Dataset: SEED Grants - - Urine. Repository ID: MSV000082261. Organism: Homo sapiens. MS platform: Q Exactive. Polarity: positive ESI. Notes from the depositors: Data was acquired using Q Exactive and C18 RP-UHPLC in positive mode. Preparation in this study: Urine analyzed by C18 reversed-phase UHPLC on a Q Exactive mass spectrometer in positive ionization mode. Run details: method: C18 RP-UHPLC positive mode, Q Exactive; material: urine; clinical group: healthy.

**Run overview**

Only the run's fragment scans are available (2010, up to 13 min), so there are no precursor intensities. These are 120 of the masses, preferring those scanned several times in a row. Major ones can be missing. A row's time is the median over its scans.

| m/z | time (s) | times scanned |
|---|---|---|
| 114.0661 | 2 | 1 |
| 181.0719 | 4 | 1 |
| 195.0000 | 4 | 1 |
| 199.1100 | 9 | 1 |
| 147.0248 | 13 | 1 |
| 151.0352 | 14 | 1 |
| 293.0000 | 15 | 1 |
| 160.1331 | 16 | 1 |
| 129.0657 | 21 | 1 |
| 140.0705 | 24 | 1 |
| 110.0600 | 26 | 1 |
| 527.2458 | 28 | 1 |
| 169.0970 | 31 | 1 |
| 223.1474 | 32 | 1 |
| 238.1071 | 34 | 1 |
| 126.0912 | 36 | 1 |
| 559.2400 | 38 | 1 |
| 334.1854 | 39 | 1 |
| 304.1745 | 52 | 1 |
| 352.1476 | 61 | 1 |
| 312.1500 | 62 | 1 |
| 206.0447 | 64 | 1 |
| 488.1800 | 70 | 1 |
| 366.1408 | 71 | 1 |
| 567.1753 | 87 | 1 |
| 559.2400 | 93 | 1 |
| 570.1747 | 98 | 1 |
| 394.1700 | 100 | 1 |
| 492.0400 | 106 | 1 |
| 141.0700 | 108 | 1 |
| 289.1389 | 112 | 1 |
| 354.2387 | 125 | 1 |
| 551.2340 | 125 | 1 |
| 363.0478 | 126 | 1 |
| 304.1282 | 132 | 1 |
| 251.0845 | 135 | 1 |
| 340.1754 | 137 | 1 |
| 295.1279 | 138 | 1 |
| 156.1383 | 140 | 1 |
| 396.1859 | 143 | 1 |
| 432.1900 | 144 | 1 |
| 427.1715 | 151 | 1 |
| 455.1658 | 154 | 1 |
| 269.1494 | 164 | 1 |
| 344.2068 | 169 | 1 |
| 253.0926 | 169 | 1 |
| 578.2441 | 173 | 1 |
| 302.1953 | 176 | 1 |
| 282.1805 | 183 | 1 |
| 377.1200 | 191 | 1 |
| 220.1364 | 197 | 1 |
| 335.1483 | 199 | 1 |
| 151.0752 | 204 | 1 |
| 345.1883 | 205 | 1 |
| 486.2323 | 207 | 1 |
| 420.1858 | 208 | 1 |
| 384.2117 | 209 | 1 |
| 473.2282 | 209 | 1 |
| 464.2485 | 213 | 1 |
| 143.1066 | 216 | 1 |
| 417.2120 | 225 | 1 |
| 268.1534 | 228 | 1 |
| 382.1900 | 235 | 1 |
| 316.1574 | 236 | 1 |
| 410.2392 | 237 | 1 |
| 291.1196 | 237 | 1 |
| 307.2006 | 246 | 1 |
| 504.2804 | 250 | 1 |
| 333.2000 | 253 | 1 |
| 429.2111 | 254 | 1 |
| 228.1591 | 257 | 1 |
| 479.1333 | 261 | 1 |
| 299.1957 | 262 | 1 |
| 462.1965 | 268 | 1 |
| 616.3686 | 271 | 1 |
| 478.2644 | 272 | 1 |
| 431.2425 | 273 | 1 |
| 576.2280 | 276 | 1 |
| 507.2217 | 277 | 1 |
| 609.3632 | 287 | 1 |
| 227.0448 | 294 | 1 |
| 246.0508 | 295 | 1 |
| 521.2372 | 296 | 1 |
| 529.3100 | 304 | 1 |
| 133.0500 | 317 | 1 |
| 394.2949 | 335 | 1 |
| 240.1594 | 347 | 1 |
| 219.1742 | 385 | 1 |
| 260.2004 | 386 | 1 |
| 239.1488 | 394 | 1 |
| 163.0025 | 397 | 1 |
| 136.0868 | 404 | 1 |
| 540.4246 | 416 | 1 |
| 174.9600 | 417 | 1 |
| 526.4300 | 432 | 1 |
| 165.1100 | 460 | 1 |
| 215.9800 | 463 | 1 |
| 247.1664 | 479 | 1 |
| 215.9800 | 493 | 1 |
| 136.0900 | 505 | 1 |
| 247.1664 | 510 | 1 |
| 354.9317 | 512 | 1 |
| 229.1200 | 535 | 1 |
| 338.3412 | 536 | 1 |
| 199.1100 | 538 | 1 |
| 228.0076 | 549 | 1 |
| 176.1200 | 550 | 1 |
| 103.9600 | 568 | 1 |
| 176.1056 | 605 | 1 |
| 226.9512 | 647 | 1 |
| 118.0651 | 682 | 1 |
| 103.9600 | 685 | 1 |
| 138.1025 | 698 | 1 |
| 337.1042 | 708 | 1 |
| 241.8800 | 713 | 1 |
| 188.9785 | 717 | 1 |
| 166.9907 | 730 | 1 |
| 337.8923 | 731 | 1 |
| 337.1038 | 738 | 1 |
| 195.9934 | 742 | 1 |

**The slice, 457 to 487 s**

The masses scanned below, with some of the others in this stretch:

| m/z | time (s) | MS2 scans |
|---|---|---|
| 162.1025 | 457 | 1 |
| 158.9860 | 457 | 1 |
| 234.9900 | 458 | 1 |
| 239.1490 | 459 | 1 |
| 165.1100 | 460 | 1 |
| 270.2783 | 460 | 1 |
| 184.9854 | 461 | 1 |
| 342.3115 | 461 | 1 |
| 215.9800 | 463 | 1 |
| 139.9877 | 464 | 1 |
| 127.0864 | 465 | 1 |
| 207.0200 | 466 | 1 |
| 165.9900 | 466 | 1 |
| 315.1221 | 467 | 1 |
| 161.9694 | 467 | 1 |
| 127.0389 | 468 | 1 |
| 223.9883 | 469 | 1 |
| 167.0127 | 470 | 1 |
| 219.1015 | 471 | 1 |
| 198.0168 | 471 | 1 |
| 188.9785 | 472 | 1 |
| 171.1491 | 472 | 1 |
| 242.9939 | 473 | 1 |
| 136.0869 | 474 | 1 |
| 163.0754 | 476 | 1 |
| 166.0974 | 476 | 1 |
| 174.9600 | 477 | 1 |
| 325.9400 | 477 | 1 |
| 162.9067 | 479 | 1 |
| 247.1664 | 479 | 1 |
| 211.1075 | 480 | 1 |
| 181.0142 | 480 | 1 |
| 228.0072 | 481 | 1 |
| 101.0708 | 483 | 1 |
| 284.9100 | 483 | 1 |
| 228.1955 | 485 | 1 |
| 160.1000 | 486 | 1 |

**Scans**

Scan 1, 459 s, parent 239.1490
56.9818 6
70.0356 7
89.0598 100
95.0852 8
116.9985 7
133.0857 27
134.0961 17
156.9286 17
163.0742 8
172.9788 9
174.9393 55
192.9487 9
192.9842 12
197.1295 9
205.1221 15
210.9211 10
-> Tentatively pentaethylene glycol, OCCOCCOCCOCCOCCO or a related isomer (C10H22O6, [M+H]+).
Peaks:
  133.0857 C6H13O3+
  95.0852 C7H11+
  89.0598 C4H9O2+
Structure candidates for C10H22O6 [M+H]+, most likely first:
  pentaethylene glycol, OCCOCCOCCOCCOCCO: 34%
  none of these: 66%

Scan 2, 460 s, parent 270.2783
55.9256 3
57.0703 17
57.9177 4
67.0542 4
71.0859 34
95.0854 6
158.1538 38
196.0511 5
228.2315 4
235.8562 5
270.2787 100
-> C17H36NO+; most likely C17H35NO as [M+H]+. No structure assigned.
Peaks:
  270.2787 C17H36NO+ (precursor)
  228.2315 C14H30NO+ (loss of C3H6)
  158.1538 C9H20NO+
  95.0854 C7H11+
  71.0859 C5H11+
  67.0542 C5H7+
  57.0703 C4H9+
Structure candidates for C17H35NO [M+H]+, most likely first:
  N,N-bis(2-ethylhexyl)formamide, CCCCC(CC)CN(C=O)CC(CC)CCCC: 28%
  N,N-dioctylformamide, CCCCCCCCN(C=O)CCCCCCCC: 6%
  N-octylnonanamide, CCCCCCCCNC(=O)CCCCCCCC: 4%
  none of these: 62%

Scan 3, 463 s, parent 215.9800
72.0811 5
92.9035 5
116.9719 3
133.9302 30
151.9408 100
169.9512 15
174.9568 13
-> Likely inorganic or metal-containing ion.

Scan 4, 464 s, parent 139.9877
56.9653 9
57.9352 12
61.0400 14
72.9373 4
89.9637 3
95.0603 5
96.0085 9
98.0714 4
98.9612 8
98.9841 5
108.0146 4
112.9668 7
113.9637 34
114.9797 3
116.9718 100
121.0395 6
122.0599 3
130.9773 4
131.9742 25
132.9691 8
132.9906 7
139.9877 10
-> Likely inorganic or metal-containing ion.

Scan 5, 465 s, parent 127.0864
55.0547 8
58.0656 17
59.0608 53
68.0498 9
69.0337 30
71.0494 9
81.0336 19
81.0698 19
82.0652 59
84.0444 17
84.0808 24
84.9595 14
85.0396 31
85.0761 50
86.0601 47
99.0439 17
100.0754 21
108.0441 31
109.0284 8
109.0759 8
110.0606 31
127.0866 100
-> Ion formula C6H11N2O+; adduct and structure open.
Peaks:
  127.0866 C6H11N2O+ (precursor)
  110.0606 C6H8NO+ (loss of NH3)
  109.0759 C6H9N2+ (loss of H2O)
  100.0754 C5H10NO+ (loss of HCN)
  86.0601 C4H8NO+ (loss of C2H3N)
  85.0761 C4H9N2+ (loss of C2H2O)
  85.0396 C3H5N2O+ (loss of C3H6)
  84.0808 C5H10N+ (loss of HNCO)
  84.0444 C4H6NO+ (loss of C2H5N)
  82.0652 C5H8N+ (loss of CH3NO)
  81.0336 C5H5O+ (loss of CH6N2)
  71.0494 C4H7O+ (loss of C2H4N2)
  69.0337 C4H5O+ (loss of C2H6N2)
  68.0498 C4H6N+ (loss of C2H5NO)
  59.0608 C2H7N2+ (loss of C4H4O)
  58.0656 C3H8N+ (loss of C3H3NO)
  55.0547 C4H7+ (loss of C2H4N2O)

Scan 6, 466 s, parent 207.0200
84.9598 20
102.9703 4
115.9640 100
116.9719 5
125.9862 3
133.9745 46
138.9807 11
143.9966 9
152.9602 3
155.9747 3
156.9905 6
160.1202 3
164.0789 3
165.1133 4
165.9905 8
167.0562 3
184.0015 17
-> Likely inorganic or metal-containing ion.

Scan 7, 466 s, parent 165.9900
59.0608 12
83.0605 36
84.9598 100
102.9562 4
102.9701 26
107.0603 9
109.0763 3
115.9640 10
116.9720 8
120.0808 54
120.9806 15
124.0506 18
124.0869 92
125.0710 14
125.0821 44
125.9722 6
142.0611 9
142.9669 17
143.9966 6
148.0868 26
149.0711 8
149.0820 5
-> Unassigned.

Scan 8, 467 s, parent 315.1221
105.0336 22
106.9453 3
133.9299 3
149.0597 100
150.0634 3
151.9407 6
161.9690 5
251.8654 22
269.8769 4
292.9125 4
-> Likely Diethylene glycol dibenzoate, O=C(OCCOCCOC(=O)c1ccccc1)c1ccccc1 (C18H18O5, [M+H]+). This scan alone may not settle the call.
Peaks:
  149.0597 C9H9O2+ (*CCOC(=O)c1ccccc1)
  105.0336 C7H5O+ benzoyl
Structure candidates for C18H18O5 [M+H]+, most likely first:
  Diethylene glycol dibenzoate, O=C(OCCOCCOC(=O)c1ccccc1)c1ccccc1: 72%
  none of these: 28%

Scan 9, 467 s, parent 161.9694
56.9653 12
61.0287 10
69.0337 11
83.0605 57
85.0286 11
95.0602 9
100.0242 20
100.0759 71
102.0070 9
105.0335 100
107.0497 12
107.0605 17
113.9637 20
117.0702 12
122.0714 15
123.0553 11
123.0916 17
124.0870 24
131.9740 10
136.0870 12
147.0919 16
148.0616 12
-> No confident match or formula.

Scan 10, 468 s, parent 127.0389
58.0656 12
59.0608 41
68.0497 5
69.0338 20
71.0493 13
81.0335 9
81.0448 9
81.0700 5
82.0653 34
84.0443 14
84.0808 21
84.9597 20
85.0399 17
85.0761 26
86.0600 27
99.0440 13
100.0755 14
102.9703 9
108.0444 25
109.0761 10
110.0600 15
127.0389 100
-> Neutral losses: CO to 99.0440, CH2O2 to 81.0335. Low-mass fragments fit 99.0440 C5H7O2+, 85.0399 C3H5N2O+, 81.0448 C4H5N2+, 81.0335 C5H5O+, 71.0493 C4H7O+, 69.0338 C4H5O+.

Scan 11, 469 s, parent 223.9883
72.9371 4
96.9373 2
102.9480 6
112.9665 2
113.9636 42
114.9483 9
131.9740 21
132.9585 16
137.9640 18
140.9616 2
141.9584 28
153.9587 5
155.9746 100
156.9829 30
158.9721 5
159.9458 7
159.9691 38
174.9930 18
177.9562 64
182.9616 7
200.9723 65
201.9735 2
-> Likely inorganic or metal-containing ion.

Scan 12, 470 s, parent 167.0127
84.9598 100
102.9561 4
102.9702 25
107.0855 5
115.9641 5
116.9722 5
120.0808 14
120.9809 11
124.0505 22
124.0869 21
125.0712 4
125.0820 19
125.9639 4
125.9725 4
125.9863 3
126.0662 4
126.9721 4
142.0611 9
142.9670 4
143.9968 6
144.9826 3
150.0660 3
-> Likely inorganic or metal-containing ion. This scan alone may not settle the call.

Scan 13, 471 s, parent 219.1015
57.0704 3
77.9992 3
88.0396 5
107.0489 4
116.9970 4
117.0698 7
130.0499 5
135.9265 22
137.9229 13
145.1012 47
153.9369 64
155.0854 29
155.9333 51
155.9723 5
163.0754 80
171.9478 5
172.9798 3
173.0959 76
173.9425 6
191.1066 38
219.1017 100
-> Best ion formula, uncertain: C13H15O3+. This spectrum alone may not be enough to confirm it.
Peaks:
  219.1017 C13H15O3+ (precursor)
  191.1066 C12H15O2+ (loss of CO)
  173.0959 C12H13O+ (loss of CH2O2)
  163.0754 C10H11O2+ (loss of C3H4O)
  155.0854 C12H11+ (loss of CH2O2 + H2O)
  145.1012 C11H13+ (loss of C2H2O3)
  117.0698 C9H9+
  107.0489 C7H7O+
  57.0704 C4H9+

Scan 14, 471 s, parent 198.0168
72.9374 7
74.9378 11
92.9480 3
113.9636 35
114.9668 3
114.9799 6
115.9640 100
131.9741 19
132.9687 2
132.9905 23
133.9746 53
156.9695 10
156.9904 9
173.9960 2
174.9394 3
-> Likely inorganic or metal-containing ion.

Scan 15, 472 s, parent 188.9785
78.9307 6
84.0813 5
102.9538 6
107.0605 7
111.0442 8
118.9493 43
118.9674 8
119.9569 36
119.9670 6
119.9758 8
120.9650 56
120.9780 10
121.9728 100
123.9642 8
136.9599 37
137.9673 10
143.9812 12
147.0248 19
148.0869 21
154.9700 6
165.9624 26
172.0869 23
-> Likely inorganic or metal-containing ion.

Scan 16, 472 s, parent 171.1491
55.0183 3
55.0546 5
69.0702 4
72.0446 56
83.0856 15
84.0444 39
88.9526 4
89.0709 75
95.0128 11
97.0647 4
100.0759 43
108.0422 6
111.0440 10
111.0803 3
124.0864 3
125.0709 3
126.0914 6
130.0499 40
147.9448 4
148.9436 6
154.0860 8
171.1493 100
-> Tentatively 3-Cyclohexyl-1,1-dimethylurea, CN(C)C(=O)NC1CCCCC1 or a related isomer (C9H18N2O, [M+H]+).
Peaks:
  171.1493 C9H19N2O+ (precursor)
  126.0914 C7H12NO+ (loss of C2H7N)
  100.0759 C5H10NO+ (loss of C4H9N)
  97.0647 C6H9O+ (loss of C3H10N2)
  89.0709 C3H9N2O+ (loss of C6H10)
  84.0444 C4H6NO+ (loss of C5H13N)
  83.0856 C6H11+ (loss of C3H8N2O)
  72.0446 C3H6NO+ (loss of C6H13N)
  69.0702 C5H9+
  55.0546 C4H7+
Structure candidates for C9H18N2O [M+H]+, most likely first:
  3-Cyclohexyl-1,1-dimethylurea, CN(C)C(=O)NC1CCCCC1: 44%
  none of these: 56%

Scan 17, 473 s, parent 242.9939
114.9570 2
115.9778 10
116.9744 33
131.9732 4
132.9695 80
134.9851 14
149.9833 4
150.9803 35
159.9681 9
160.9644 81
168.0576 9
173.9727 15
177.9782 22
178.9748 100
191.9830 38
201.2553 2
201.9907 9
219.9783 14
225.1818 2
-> Likely inorganic or metal-containing ion.

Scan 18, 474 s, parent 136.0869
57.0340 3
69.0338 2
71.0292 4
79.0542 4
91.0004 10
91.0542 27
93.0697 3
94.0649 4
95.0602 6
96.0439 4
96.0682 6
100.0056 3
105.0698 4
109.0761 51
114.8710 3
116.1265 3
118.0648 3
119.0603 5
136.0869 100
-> Ion formula C7H10N3+; adduct and structure open.
Peaks:
  136.0869 C7H10N3+ (precursor)
  119.0603 C7H7N2+ (loss of NH3)
  109.0761 C6H9N2+ (loss of HCN)
  95.0602 C5H7N2+ (loss of C2H3N)
  94.0649 C6H8N+ (loss of CH2N2)
  79.0542 C6H7+ (loss of CH3N3)

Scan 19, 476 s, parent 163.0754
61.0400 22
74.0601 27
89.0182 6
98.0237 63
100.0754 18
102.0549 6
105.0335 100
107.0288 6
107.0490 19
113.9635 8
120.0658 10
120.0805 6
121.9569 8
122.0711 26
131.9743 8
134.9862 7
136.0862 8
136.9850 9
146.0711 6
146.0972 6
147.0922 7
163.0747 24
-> Best ion formula, uncertain: C10H11O2+.

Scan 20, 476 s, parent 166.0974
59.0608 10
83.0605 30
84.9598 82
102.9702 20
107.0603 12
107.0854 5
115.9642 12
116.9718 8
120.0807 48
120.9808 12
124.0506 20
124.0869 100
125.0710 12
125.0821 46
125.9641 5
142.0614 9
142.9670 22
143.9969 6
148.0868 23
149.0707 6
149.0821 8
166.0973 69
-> C8H12N3O+; most likely C8H11N3O as [M+H]+. No structure assigned.

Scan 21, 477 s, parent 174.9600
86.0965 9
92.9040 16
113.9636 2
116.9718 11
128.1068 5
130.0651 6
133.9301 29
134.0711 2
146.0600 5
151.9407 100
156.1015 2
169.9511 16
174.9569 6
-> Likely inorganic or metal-containing ion. This scan alone may not settle the call.

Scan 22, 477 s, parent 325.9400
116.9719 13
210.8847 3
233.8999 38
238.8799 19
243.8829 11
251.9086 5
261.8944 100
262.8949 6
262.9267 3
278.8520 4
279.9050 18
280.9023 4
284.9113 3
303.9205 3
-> Likely inorganic or metal-containing ion.

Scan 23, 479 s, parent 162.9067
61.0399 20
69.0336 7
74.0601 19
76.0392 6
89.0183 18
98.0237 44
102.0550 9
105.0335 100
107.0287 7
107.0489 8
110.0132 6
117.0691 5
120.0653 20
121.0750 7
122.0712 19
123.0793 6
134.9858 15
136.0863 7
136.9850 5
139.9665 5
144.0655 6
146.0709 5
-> Not annotated.

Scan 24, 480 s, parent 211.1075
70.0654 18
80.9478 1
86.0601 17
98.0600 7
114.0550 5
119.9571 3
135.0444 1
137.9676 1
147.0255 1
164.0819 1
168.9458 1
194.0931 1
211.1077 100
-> Tentatively Cyclic-Pro-hyp, O=C1C2CC(O)CN2C(=O)C2CCCN12 or a related isomer (C10H14N2O3, [M+H]+).
Peaks:
  211.1077 C10H15N2O3+ (precursor)
  114.0550 C5H8NO2+ (loss of C5H7NO)
  98.0600 C5H8NO+
  86.0601 C4H8NO+
  70.0654 C4H8N+

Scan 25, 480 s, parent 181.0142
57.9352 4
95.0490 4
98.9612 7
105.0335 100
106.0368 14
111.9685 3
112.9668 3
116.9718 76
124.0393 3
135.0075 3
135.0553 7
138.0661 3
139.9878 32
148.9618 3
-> Likely inorganic or metal-containing ion.

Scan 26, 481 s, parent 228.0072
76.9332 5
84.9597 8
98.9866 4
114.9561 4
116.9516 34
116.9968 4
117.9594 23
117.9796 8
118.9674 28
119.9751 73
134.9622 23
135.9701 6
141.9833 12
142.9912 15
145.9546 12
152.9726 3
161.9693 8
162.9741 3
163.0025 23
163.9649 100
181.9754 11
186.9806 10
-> Likely inorganic or metal-containing ion.

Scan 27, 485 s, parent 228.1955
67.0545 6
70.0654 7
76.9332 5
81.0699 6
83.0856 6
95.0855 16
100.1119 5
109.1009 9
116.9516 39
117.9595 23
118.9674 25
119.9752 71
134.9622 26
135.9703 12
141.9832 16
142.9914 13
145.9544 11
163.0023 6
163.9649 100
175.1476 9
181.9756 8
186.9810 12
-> Best ion formula, uncertain: C13H26NO2+. Some main peaks are unassigned, so the spectrum may be mixed.

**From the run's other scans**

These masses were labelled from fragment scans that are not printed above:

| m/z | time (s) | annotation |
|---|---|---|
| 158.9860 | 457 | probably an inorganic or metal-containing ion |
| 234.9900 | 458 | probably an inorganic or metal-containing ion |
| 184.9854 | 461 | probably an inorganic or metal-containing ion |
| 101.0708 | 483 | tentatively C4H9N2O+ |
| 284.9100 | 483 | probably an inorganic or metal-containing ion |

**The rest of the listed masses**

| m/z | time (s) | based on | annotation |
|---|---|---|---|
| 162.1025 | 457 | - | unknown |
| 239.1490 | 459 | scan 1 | tentatively pentaethylene glycol or an isomer, C10H22O6 [M+H]+, usually a lab contaminant |
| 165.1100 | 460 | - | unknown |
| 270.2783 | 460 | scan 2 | probably C17H35NO [M+H]+ |
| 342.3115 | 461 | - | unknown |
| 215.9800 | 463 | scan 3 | probably an inorganic or metal-containing ion |
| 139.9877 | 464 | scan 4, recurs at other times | probably an inorganic or metal-containing ion (perhaps background, or a peak's tail) |
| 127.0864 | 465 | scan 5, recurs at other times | C6H11N2O+ (perhaps background, or a peak's tail) |
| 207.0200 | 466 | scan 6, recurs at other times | probably an inorganic or metal-containing ion (perhaps background, or a peak's tail) |
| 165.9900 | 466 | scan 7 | unknown |
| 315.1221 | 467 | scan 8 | likely Diethylene glycol dibenzoate, C18H18O5 [M+H]+, usually a lab contaminant |
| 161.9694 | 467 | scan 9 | unknown |
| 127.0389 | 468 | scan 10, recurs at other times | unknown (perhaps background, or a peak's tail) |
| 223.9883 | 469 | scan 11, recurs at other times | probably an inorganic or metal-containing ion (perhaps background, or a peak's tail) |
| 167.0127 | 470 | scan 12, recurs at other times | probably an inorganic or metal-containing ion (perhaps background, or a peak's tail) |
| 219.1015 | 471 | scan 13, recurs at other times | tentatively C13H15O3+ (perhaps background, or a peak's tail) |
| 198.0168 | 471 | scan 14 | probably an inorganic or metal-containing ion |
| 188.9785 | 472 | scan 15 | probably an inorganic or metal-containing ion |
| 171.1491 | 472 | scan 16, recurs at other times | tentatively 3-Cyclohexyl-1,1-dimethylurea or an isomer, C9H18N2O [M+H]+ (perhaps background, or a peak's tail) |
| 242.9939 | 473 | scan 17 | probably an inorganic or metal-containing ion |
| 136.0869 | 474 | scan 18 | C7H10N3+ |
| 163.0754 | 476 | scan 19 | tentatively C10H11O2+ |
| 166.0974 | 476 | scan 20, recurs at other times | probably C8H11N3O [M+H]+ (perhaps background, or a peak's tail) |
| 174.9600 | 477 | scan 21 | probably an inorganic or metal-containing ion |
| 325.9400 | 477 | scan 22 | probably an inorganic or metal-containing ion |
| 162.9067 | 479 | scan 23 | unknown |
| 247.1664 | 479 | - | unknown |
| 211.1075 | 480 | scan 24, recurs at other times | tentatively Cyclic-Pro-hyp or an isomer, C10H14N2O3 [M+H]+ (perhaps background, or a peak's tail) |
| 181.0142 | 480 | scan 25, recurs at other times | probably an inorganic or metal-containing ion (perhaps background, or a peak's tail) |
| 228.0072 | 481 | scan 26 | probably an inorganic or metal-containing ion |
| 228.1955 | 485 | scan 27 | tentatively C13H26NO2+ (the spectrum may be mixed) |
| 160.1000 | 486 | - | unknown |